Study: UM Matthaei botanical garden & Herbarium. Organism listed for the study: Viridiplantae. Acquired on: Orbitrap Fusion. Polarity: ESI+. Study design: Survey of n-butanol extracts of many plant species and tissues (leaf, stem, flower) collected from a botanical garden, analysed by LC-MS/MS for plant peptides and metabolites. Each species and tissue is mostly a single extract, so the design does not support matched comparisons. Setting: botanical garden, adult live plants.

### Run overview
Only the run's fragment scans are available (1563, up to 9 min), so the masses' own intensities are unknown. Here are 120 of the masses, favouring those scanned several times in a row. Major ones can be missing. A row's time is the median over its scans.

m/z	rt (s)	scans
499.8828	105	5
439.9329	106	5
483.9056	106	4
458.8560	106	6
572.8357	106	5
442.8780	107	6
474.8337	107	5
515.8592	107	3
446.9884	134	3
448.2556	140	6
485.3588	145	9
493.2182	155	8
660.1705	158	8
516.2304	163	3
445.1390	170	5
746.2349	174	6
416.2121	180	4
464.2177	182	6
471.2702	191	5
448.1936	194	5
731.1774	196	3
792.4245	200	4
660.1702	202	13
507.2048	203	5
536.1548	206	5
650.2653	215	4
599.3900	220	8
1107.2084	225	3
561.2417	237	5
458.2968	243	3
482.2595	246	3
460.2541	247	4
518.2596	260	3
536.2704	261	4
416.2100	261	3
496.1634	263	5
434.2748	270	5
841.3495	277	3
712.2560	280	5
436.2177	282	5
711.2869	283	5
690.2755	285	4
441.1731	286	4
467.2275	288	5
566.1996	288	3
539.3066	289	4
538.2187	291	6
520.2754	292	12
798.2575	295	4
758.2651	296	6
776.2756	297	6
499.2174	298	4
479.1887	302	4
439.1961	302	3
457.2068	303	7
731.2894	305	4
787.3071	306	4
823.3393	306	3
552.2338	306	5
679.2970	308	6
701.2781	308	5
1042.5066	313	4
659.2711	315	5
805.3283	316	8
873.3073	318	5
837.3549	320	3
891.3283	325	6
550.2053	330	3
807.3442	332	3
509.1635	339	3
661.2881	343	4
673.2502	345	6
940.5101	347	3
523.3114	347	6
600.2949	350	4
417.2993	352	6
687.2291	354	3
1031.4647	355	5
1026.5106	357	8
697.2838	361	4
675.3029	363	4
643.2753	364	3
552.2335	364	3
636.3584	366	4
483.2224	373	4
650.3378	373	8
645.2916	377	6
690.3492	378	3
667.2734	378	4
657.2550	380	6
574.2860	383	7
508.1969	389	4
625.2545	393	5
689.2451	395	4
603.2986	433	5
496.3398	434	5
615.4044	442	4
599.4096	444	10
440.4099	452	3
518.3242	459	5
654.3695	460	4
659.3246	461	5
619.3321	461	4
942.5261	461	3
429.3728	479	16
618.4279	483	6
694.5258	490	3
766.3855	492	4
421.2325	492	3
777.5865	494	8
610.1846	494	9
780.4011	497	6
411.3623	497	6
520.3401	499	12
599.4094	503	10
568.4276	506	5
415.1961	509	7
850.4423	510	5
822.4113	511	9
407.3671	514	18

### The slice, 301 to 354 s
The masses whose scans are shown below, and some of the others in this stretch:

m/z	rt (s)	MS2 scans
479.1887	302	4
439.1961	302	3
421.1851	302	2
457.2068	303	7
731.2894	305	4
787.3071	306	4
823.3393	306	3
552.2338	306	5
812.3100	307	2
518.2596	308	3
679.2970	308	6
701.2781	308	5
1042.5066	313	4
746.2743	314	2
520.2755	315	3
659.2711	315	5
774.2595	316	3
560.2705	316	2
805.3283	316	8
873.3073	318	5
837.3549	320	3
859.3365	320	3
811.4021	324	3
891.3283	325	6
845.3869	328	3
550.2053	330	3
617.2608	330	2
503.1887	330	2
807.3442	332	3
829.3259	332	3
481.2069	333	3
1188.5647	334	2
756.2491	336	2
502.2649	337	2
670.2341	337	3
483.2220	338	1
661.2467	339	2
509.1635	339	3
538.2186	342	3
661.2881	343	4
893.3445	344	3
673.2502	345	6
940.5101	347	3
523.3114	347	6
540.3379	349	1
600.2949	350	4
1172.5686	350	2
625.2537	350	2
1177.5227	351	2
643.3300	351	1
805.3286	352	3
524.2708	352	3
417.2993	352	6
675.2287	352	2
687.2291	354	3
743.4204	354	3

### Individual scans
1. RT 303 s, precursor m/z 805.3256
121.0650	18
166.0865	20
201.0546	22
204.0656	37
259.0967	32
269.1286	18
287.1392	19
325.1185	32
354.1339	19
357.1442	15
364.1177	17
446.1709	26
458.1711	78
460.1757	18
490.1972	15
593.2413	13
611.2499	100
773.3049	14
Formula C41H48N4O13, ion [M+H]+. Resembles Ep-PxB-5 (C=CC1=C(C)C(=Cc2[nH]c(C3c4[nH]c(Cc5[nH]c(C=O)c(C)c5CCOC5OC(CO)C(O)C(O)C5O)c(C)c4C(=O)C3C(=O)OC)c(CCC(=O)O)c2C)NC1=O) but not peak for peak; possibly an isomer.
Peaks: 166.0865 = C9H12NO2+ | 204.0656 = C11H10NO3+ | 269.1286 = C16H17N2O2+ | 287.1392 = C16H19N2O3+ | 325.1185 = C18H17N2O4+ | 357.1442 = C19H21N2O5+ | 446.1709 = C25H24N3O5+ | 458.1711 = C26H24N3O5+ | 490.1972 = C27H28N3O6+ | 773.3049 = C40H45N4O12+ (loss of CH4O)

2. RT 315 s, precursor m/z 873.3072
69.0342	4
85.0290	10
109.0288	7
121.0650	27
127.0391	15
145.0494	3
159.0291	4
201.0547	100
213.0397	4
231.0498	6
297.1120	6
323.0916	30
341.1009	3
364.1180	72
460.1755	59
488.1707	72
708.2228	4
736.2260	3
Best ion formula, uncertain: C43H50N2NaO16+. This ion alone may not settle the call.
Peaks: 85.0290 = C4H5O2+ | 109.0288 = C6H5O2+ | 121.0650 = C8H9O+ | 127.0391 = C6H7O3+ | 159.0291 = C6H7O5+ | 201.0547 = C12H9O3+ | 231.0498 = C9H11O7+ | 297.1120 = C18H17O4+ | 323.0916 = C19H15O5+ | 364.1180 = C21H18NO5+ | 460.1755 = C27H26NO6+ | 488.1707 = C28H26NO7+

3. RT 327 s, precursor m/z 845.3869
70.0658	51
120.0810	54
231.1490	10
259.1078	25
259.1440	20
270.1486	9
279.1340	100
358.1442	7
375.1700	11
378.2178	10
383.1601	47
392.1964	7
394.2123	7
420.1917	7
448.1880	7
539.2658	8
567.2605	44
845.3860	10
Ion C47H53N6O9+, likely [M+H]+ of C47H52N6O9; structure open.
Peaks: 70.0658 = C4H8N+ | 120.0810 = C8H10N+ | 231.1490 = C14H19N2O+ | 259.1078 = C14H15N2O3+ | 259.1440 = C15H19N2O2+ | 270.1486 = C17H20NO2+ | 279.1340 = C14H19N2O4+ | 358.1442 = C23H20NO3+ | 375.1700 = C23H23N2O3+ | 378.2178 = C23H28N3O2+ | 383.1601 = C21H23N2O5+ | 392.1964 = C23H26N3O3+ | 394.2123 = C23H28N3O3+ | 420.1917 = C24H26N3O4+ | 448.1880 = C25H26N3O5+ | 845.3860 = C47H53N6O9+ precursor

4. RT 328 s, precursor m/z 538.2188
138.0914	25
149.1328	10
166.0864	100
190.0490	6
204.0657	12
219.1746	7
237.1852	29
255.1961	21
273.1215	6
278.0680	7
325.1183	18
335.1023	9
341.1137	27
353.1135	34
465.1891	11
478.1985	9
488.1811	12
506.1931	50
Ion C28H32N3O8+, likely [M+H]+ of C28H31N3O8; structure open.
Peaks: 138.0914 = C8H12NO+ | 149.1328 = C11H17+ | 166.0864 = C9H12NO2+ | 204.0657 = C11H10NO3+ | 219.1746 = C15H23O+ | 237.1852 = C15H25O2+ | 325.1183 = C18H17N2O4+ | 335.1023 = C19H15N2O4+ | 341.1137 = C18H17N2O5+ | 353.1135 = C19H17N2O5+ | 465.1891 = C25H27N3O6+• | 478.1985 = C26H28N3O6+ (loss of C2H4O2) | 488.1811 = C27H26N3O6+ | 506.1931 = C27H28N3O7+ (loss of CH4O)

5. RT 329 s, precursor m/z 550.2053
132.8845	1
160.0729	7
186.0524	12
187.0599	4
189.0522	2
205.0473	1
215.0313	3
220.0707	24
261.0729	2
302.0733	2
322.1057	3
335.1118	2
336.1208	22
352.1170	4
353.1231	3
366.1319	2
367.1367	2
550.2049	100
Ion C28H33NNaO9+, likely [M+Na]+ of C28H33NO9; structure open.
Peaks: 160.0729 = C8H11NNaO+ | 186.0524 = C9H9NNaO2+ | 187.0599 = C8H11O5+ | 189.0522 = C9H10NaO3+ | 205.0473 = C9H10NaO4+ | 215.0313 = C10H8NaO4+ | 220.0707 = C10H13NaO4+• | 261.0729 = C12H14NaO5+ | 322.1057 = C17H17NNaO4+ | 335.1118 = C17H19O7+ | 336.1208 = C18H19NNaO4+ | 353.1231 = C17H21O8+ | 366.1319 = C19H21NNaO5+ | 367.1367 = C16H24NaO8+ | 550.2049 = C28H33NNaO9+ precursor

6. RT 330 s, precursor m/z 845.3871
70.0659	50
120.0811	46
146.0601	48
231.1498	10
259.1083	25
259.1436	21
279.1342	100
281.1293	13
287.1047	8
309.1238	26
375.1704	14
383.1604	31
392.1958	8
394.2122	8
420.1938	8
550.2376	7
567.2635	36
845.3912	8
Ion C47H53N6O9+, likely [M+H]+ of C47H52N6O9; structure open. A better scan would help confirm this.
Peaks: 70.0659 = C4H8N+ | 120.0811 = C8H10N+ | 146.0601 = C9H8NO+ | 231.1498 = C14H19N2O+ | 259.1083 = C14H15N2O3+ | 259.1436 = C15H19N2O2+ | 279.1342 = C14H19N2O4+ | 281.1293 = C17H17N2O2+ | 287.1047 = C16H11N6+ | 309.1238 = C18H17N2O3+ | 375.1704 = C23H23N2O3+ | 394.2122 = C23H28N3O3+ | 550.2376 = C38H32NO3+ | 845.3912 = C47H53N6O9+ precursor

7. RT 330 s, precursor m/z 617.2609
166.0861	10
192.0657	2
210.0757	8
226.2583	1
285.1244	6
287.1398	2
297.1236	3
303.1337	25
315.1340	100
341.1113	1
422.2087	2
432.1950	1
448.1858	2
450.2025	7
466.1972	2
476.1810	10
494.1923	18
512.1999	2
Ion C33H37N4O8+, likely [M+H]+ of C33H36N4O8; structure open. Class: Tetrapyrroles and derivatives.
Peaks: 166.0861 = C9H12NO2+ | 210.0757 = C10H12NO4+ | 285.1244 = C16H17N2O3+ | 303.1337 = C16H19N2O4+ | 315.1340 = C17H19N2O4+ | 450.2025 = C25H28N3O5+ | 476.1810 = C26H26N3O6+ | 494.1923 = C26H28N3O7+

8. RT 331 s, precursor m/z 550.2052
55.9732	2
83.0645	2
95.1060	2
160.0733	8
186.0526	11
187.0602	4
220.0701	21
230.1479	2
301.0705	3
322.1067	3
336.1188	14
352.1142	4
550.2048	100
Ion C28H33NNaO9+, likely [M+Na]+ of C28H33NO9; structure open.
Peaks: 160.0733 = C8H11NNaO+ | 186.0526 = C9H9NNaO2+ | 187.0602 = C8H11O5+ | 220.0701 = C10H13NaO4+• | 301.0705 = C16H13O6+ | 322.1067 = C19H16NO4+ | 336.1188 = C15H21NaO7+• | 352.1142 = C15H21NaO8+• | 550.2048 = C28H33NNaO9+ precursor

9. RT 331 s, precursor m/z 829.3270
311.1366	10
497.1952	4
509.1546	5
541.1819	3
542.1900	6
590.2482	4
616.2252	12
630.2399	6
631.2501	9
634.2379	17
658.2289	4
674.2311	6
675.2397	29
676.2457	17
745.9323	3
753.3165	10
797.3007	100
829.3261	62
Tentatively C=CC1=C(C)C(Cc2[nH]c(C3c4[nH]c(Cc5[nH]c(C=O)c(C)c5CCOC5OC(CO)C(O)C(O)C5O)c(C)c4C(=O)C3C(=O)OC)c(CCC(=O)O)c2C)NC1=O or a related isomer (C41H50N4O13, [M+Na]+). Class: Tetrapyrroles and derivatives. A better scan would help confirm this.
Peaks: 311.1366 = C16H20N2NaO3+ | 542.1900 = C28H29N3NaO7+ | 616.2252 = C31H35N3NaO9+ | 658.2289 = C36H36NO11+ | 674.2311 = C33H37N3NaO11+ | 753.3165 = C41H45N4O10+ | 797.3007 = C40H46N4NaO12+ (loss of CH4O) | 829.3261 = C41H50N4NaO13+ precursor
Candidates for C41H50N4O13 [M+Na]+, with the chance of each: 35% C=CC1=C(C)C(Cc2[nH]c(C3c4[nH]c(Cc5[nH]c(C=O)c(C)c5CCOC5OC(CO)C(O)C(O)C5O)c(C)c4C(=O)C3C(=O)OC)c(CCC(=O)O)c2C)NC1=O | 65% something else

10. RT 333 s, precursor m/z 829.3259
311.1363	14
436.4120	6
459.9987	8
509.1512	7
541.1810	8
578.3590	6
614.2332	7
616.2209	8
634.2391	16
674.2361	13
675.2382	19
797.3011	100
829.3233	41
Tentatively C=CC1=C(C)C(Cc2[nH]c(C3c4[nH]c(Cc5[nH]c(C=O)c(C)c5CCOC5OC(CO)C(O)C(O)C5O)c(C)c4C(=O)C3C(=O)OC)c(CCC(=O)O)c2C)NC1=O or a related isomer (C41H50N4O13, [M+Na]+). Class: Tetrapyrroles and derivatives. A better scan would help confirm this.
Peaks: 675.2382 = C33H38N3NaO11+• | 797.3011 = C40H46N4NaO12+ (loss of CH4O) | 829.3233 = C41H50N4NaO13+ precursor
Candidates for C41H50N4O13 [M+Na]+, with the chance of each: 35% C=CC1=C(C)C(Cc2[nH]c(C3c4[nH]c(Cc5[nH]c(C=O)c(C)c5CCOC5OC(CO)C(O)C(O)C5O)c(C)c4C(=O)C3C(=O)OC)c(CCC(=O)O)c2C)NC1=O | 65% something else

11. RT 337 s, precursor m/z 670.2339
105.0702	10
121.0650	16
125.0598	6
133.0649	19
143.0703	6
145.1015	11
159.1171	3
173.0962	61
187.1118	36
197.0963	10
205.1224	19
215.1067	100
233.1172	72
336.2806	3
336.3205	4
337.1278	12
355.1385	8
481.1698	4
Best ion formula, uncertain: C30H40NO16+.
Peaks: 105.0702 = C8H9+ | 121.0650 = C8H9O+ | 125.0598 = C7H9O2+ | 133.0649 = C9H9O+ | 143.0703 = C7H11O3+ | 145.1015 = C11H13+ | 173.0962 = C12H13O+ | 187.1118 = C13H15O+ | 197.0963 = C14H13O+ | 205.1224 = C13H17O2+ | 215.1067 = C14H15O2+ | 233.1172 = C14H17O3+ | 337.1278 = C17H21O7+ | 355.1385 = C17H23O8+

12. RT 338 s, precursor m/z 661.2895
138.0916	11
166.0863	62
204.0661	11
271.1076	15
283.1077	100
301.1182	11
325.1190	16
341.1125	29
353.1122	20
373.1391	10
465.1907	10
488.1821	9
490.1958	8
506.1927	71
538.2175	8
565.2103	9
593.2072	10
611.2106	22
Ion C35H41N4O9+, likely [M+H]+ of C35H40N4O9; structure open. A better scan would help confirm this.
Peaks: 138.0916 = C8H12NO+ | 166.0863 = C9H12NO2+ | 204.0661 = C11H10NO3+ | 271.1076 = C15H15N2O3+ | 283.1077 = C16H15N2O3+ | 301.1182 = C16H17N2O4+ | 325.1190 = C18H17N2O4+ | 341.1125 = C18H17N2O5+ | 353.1122 = C19H17N2O5+ | 373.1391 = C19H21N2O6+ | 465.1907 = C27H29O7+ | 488.1821 = C27H26N3O6+ | 506.1927 = C27H28N3O7+ | 538.2175 = C28H32N3O8+

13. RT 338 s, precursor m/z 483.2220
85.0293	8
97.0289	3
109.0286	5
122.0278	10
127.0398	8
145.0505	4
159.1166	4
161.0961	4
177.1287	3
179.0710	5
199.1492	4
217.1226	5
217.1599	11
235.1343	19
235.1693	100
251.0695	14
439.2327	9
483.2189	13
Ion C24H35O10+, likely [M+H]+ of C24H34O10; structure open. Class: Prenol lipids.
Peaks: 85.0293 = C4H5O2+ | 109.0286 = C6H5O2+ | 127.0398 = C6H7O3+ | 145.0505 = C6H9O4+ | 179.0710 = C10H11O3+ | 217.1226 = C14H17O2+ | 217.1599 = C15H21O+ | 235.1693 = C15H23O2+ | 439.2327 = C23H35O8+ (loss of CO2) | 483.2189 = C24H35O10+ precursor

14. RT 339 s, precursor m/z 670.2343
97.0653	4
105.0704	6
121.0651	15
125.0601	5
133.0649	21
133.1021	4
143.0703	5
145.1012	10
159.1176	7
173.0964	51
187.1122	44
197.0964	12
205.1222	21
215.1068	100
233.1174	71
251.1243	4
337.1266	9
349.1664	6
Best ion formula, uncertain: C30H40NO16+.
Peaks: 97.0653 = C6H9O+ | 105.0704 = C8H9+ | 121.0651 = C8H9O+ | 125.0601 = C7H9O2+ | 133.0649 = C9H9O+ | 133.1021 = C10H13+ | 143.0703 = C7H11O3+ | 145.1012 = C11H13+ | 159.1176 = C12H15+ | 173.0964 = C12H13O+ | 187.1122 = C13H15O+ | 197.0964 = C14H13O+ | 205.1222 = C13H17O2+ | 215.1068 = C14H15O2+ | 233.1174 = C14H17O3+

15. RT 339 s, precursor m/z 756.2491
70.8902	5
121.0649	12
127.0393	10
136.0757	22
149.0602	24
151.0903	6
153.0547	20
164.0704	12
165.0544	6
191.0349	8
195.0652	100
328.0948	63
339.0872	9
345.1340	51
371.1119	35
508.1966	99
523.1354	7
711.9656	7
Ion C37H42NO16+, likely [M+H]+ of C37H41NO16; structure open.
Peaks: 121.0649 = C8H9O+ | 127.0393 = C6H7O3+ | 136.0757 = C8H10NO+ | 149.0602 = C9H9O2+ | 153.0547 = C8H9O3+ | 164.0704 = C9H10NO2+ | 165.0544 = C9H9O3+ | 191.0349 = C10H7O4+ | 195.0652 = C10H11O4+ | 328.0948 = C18H16O6+• | 339.0872 = C19H15O6+ | 345.1340 = C19H21O6+ | 371.1119 = C20H19O7+ | 508.1966 = C28H30NO8+

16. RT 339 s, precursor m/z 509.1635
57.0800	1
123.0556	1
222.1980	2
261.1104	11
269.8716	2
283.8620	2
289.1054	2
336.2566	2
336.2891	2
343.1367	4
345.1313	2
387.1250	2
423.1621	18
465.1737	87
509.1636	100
Ion C22H30NaO12+, likely [M+Na]+ of C22H30O12; structure open.
Peaks: 261.1104 = C13H18NaO4+ | 343.1367 = C14H24NaO8+ | 423.1621 = C19H28NaO9+ (loss of C3H2O3) | 465.1737 = C21H30NaO10+ (loss of CO2) | 509.1636 = C22H30NaO12+ precursor

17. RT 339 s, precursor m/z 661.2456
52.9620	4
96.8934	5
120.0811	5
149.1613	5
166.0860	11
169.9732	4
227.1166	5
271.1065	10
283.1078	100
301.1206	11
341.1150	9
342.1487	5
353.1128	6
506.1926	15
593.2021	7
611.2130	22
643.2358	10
Best ion formula, uncertain: C31H42NaO14+. A better scan would help confirm this.

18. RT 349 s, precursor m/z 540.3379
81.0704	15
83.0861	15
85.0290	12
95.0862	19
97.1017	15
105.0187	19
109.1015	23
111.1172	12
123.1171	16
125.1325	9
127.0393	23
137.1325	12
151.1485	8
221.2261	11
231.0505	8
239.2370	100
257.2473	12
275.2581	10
Best ion formula, uncertain: C25H50NO11+.
Peaks: 81.0704 = C6H9+ | 83.0861 = C6H11+ | 85.0290 = C4H5O2+ | 95.0862 = C7H11+ | 97.1017 = C7H13+ | 105.0187 = C3H5O4+ | 109.1015 = C8H13+ | 111.1172 = C8H15+ | 123.1171 = C9H15+ | 125.1325 = C9H17+ | 127.0393 = C6H7O3+ | 137.1325 = C10H17+ | 151.1485 = C11H19+ | 221.2261 = C16H29+ | 231.0505 = C9H11O7+ | 239.2370 = C16H31O+ | 257.2473 = C16H33O2+ | 275.2581 = C16H35O3+

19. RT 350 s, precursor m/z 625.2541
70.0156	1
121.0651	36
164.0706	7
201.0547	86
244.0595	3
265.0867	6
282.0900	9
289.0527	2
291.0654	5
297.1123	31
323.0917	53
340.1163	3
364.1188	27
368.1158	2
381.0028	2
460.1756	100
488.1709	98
Tentatively Cannabisin D, COc1cc(C2c3cc(O)c(OC)cc3C=C(C(=O)NCCc3ccc(O)cc3)C2C(=O)NCCc2ccc(O)cc2)ccc1O or a related isomer (C36H36N2O8, [M+H]+).
Peaks: 121.0651 = C8H9O+ | 164.0706 = C9H10NO2+ | 201.0547 = C12H9O3+ | 265.0867 = C17H13O3+ | 291.0654 = C18H11O4+ | 297.1123 = C18H17O4+ | 323.0917 = C19H15O5+ | 364.1188 = C21H18NO5+ | 460.1756 = C27H26NO6+ | 488.1709 = C28H26NO7+
Candidates for C36H36N2O8 [M+H]+, with the chance of each: 32% Cannabisin D, COc1cc(C2c3cc(O)c(OC)cc3C=C(C(=O)NCCc3ccc(O)cc3)C2C(=O)NCCc2ccc(O)cc2)ccc1O | 8% COc1cc(C2c3cc(O)c(OC)cc3C(=CC(=O)NCCc3ccc(O)cc3)C2C(=O)NCCc2ccc(O)cc2)ccc1O | 6% Grossamide or its isomer, COc1cc(C2Oc3c(OC)cc(C=CC(=O)NCCc4ccc(O)cc4)cc3C2C(=O)NCCc2ccc(O)cc2)ccc1O | 3% Heliotropamide, COc1cc(C=C2C(=O)N(CCc3ccc(O)cc3)C(c3ccc(O)c(OC)c3)C2C(=O)NCCc2ccc(O)cc2)ccc1O | 3% COc1cc(C=C(C(=O)NCCc2ccc(O)cc2)C(=Cc2ccc(O)c(OC)c2)C(=O)NCCc2ccc(O)cc2)ccc1O | 48% something else

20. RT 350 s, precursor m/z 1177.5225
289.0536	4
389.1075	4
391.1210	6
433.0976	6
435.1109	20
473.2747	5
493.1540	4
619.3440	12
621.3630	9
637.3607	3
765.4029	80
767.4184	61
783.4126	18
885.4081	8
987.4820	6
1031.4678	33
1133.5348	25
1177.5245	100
Mass differences fit CO2 to 1133.5348, C6H10O4 to 1031.4678. No confident formula. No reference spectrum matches.

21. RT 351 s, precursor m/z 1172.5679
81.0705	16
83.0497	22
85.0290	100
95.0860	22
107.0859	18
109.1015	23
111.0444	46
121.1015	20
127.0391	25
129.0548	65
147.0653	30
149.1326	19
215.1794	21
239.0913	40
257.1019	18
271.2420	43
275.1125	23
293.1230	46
Small ions: 149.1326 C11H17+, 147.0653 C6H11O4+, 129.0548 C6H9O3+, 127.0391 C6H7O3+, 121.1015 C9H13+, 111.0444 C6H7O2+, 109.1015 C8H13+, 107.0859 C8H11+, 95.0860 C7H11+, 85.0290 C4H5O2+, 83.0497 C5H7O+, 81.0705 C6H9+. No confident formula. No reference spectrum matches.

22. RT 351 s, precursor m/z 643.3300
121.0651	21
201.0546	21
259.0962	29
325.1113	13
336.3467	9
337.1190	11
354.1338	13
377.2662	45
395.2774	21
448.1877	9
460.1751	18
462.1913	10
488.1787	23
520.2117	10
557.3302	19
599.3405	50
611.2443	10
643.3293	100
Best ion formula, uncertain: C32H51O13+. A better scan would help confirm this.

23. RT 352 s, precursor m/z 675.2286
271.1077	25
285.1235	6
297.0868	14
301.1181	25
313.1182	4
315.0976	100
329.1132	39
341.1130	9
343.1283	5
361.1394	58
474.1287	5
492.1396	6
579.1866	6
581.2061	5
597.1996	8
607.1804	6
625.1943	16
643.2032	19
Ion C34H35N4O11+, likely [M+H]+ of C34H34N4O11; structure open.
Peaks: 271.1077 = C15H15N2O3+ | 285.1235 = C16H17N2O3+ | 297.0868 = C16H13N2O4+ | 301.1181 = C16H17N2O4+ | 313.1182 = C17H17N2O4+ | 315.0976 = C16H15N2O5+ | 329.1132 = C17H17N2O5+ | 341.1130 = C18H17N2O5+ | 343.1283 = C18H19N2O5+ | 361.1394 = C18H21N2O6+ | 474.1287 = C25H20N3O7+ | 492.1396 = C25H22N3O8+ | 597.1996 = C32H29N4O8+ (loss of C2H6O3) | 625.1943 = C33H29N4O9+ | 643.2032 = C33H31N4O10+ (loss of CH4O)

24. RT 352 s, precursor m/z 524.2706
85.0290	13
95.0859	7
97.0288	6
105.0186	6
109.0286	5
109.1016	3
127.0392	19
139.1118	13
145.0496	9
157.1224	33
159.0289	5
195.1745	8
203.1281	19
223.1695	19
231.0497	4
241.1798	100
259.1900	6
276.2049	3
Ion C23H42NO12+, likely [M+NH4]+ of C23H38O12; structure open.
Peaks: 85.0290 = C4H5O2+ | 95.0859 = C7H11+ | 97.0288 = C5H5O2+ | 105.0186 = C3H5O4+ | 109.0286 = C6H5O2+ | 127.0392 = C6H7O3+ | 139.1118 = C9H15O+ | 145.0496 = C6H9O4+ | 157.1224 = C9H17O2+ | 159.0289 = C6H7O5+ | 195.1745 = C13H23O+ | 203.1281 = C10H19O4+ | 223.1695 = C14H23O2+ | 231.0497 = C9H11O7+ | 241.1798 = C14H25O3+ | 259.1900 = C14H27O4+

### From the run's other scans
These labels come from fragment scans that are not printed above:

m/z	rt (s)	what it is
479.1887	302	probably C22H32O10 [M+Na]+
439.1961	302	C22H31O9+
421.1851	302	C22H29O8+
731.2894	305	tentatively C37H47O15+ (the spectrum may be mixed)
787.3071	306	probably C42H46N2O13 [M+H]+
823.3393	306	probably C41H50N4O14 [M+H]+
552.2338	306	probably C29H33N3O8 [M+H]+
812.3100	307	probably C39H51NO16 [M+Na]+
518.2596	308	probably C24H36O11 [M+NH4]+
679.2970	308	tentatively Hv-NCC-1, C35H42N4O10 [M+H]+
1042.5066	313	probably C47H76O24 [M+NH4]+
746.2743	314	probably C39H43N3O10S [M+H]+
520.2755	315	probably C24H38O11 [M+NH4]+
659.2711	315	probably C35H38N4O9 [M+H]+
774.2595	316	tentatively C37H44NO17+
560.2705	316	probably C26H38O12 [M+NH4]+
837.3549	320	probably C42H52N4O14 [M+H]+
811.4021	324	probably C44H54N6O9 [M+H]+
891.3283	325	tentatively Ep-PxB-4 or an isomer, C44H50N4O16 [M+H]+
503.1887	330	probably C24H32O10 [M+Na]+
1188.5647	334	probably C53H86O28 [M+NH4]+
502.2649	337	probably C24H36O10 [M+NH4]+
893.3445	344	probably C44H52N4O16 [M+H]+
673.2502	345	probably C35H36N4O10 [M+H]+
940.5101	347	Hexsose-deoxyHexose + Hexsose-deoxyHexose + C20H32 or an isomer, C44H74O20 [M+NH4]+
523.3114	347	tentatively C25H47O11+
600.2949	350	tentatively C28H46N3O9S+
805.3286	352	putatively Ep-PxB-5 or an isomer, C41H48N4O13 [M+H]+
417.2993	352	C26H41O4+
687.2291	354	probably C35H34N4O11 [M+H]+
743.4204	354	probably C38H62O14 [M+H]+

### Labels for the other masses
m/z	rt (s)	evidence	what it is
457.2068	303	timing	probably [M+H]+ of the molecule that gives 479.1887 (C22H32O10)
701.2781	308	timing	probably [M+Na]+ of the molecule that gives 679.2970 (tentatively Hv-NCC-1)
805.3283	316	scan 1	tentatively Ep-PxB-5 or an isomer, C41H48N4O13 [M+H]+
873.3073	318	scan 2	tentatively C43H50N2NaO16+
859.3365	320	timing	probably [M+Na]+ of the molecule that gives 837.3549 (C42H52N4O14)
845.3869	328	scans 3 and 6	probably C47H52N6O9 [M+H]+
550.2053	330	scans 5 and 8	probably C28H33NO9 [M+Na]+
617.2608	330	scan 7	probably C33H36N4O8 [M+H]+
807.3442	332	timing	probably [M+H]+ of the molecule that gives 829.3259 (C41H50N4O13)
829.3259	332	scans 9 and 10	tentatively C=CC1=C(C)C(Cc2[nH]c(C3c4[nH]c(Cc5[nH]c(C=O)c(C)c5CCOC5OC(CO)C(O)C(O)C5O)c(C)c4C(=O)C3C(=O)OC)c(CCC(=O)O)c2C)NC1=O or an isomer, C41H50N4O13 [M+Na]+
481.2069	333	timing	probably [M+H]+ of the molecule that gives 503.1887 (C24H32O10)
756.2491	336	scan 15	probably C37H41NO16 [M+H]+
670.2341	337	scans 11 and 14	tentatively C30H40NO16+
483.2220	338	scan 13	probably C24H34O10 [M+H]+
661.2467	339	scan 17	tentatively C31H42NaO14+
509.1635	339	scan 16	probably C22H30O12 [M+Na]+
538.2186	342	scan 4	probably C28H31N3O8 [M+H]+
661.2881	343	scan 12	probably C35H40N4O9 [M+H]+
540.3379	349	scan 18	tentatively C25H50NO11+
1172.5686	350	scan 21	no label
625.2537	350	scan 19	tentatively Cannabisin D or an isomer, C36H36N2O8 [M+H]+
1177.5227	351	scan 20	no label
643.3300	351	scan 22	tentatively C32H51O13+
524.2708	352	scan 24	probably C23H38O12 [M+NH4]+
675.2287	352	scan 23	probably C34H34N4O11 [M+H]+

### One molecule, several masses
- At 302 s, 2 masses probably come from one molecule, C22H32O10: 479.1887 [M+Na]+ and 457.2068 [M+H]+.
- At 308 s, 2 masses probably come from one molecule, tentatively Hv-NCC-1 (C35H42N4O10): 679.2970 [M+H]+ and 701.2781 [M+Na]+.
- At 320 s, 2 masses probably come from one molecule, C42H52N4O14: 837.3549 [M+H]+ and 859.3365 [M+Na]+.
- At 330 s, 2 masses probably come from one molecule, C24H32O10: 503.1887 [M+Na]+ and 481.2069 [M+H]+.
- At 332 s, 2 masses probably come from one molecule, tentatively C=CC1=C(C)C(Cc2[nH]c(C3c4[nH]c(Cc5[nH]c(C=O)c(C)c5CCOC5OC(CO)C(O)C(O)C5O)c(C)c4C(=O)C3C(=O)OC)c(CCC(=O)O)c2C)NC1=O or an isomer (C41H50N4O13): 829.3259 [M+Na]+ and 807.3442 [M+H]+.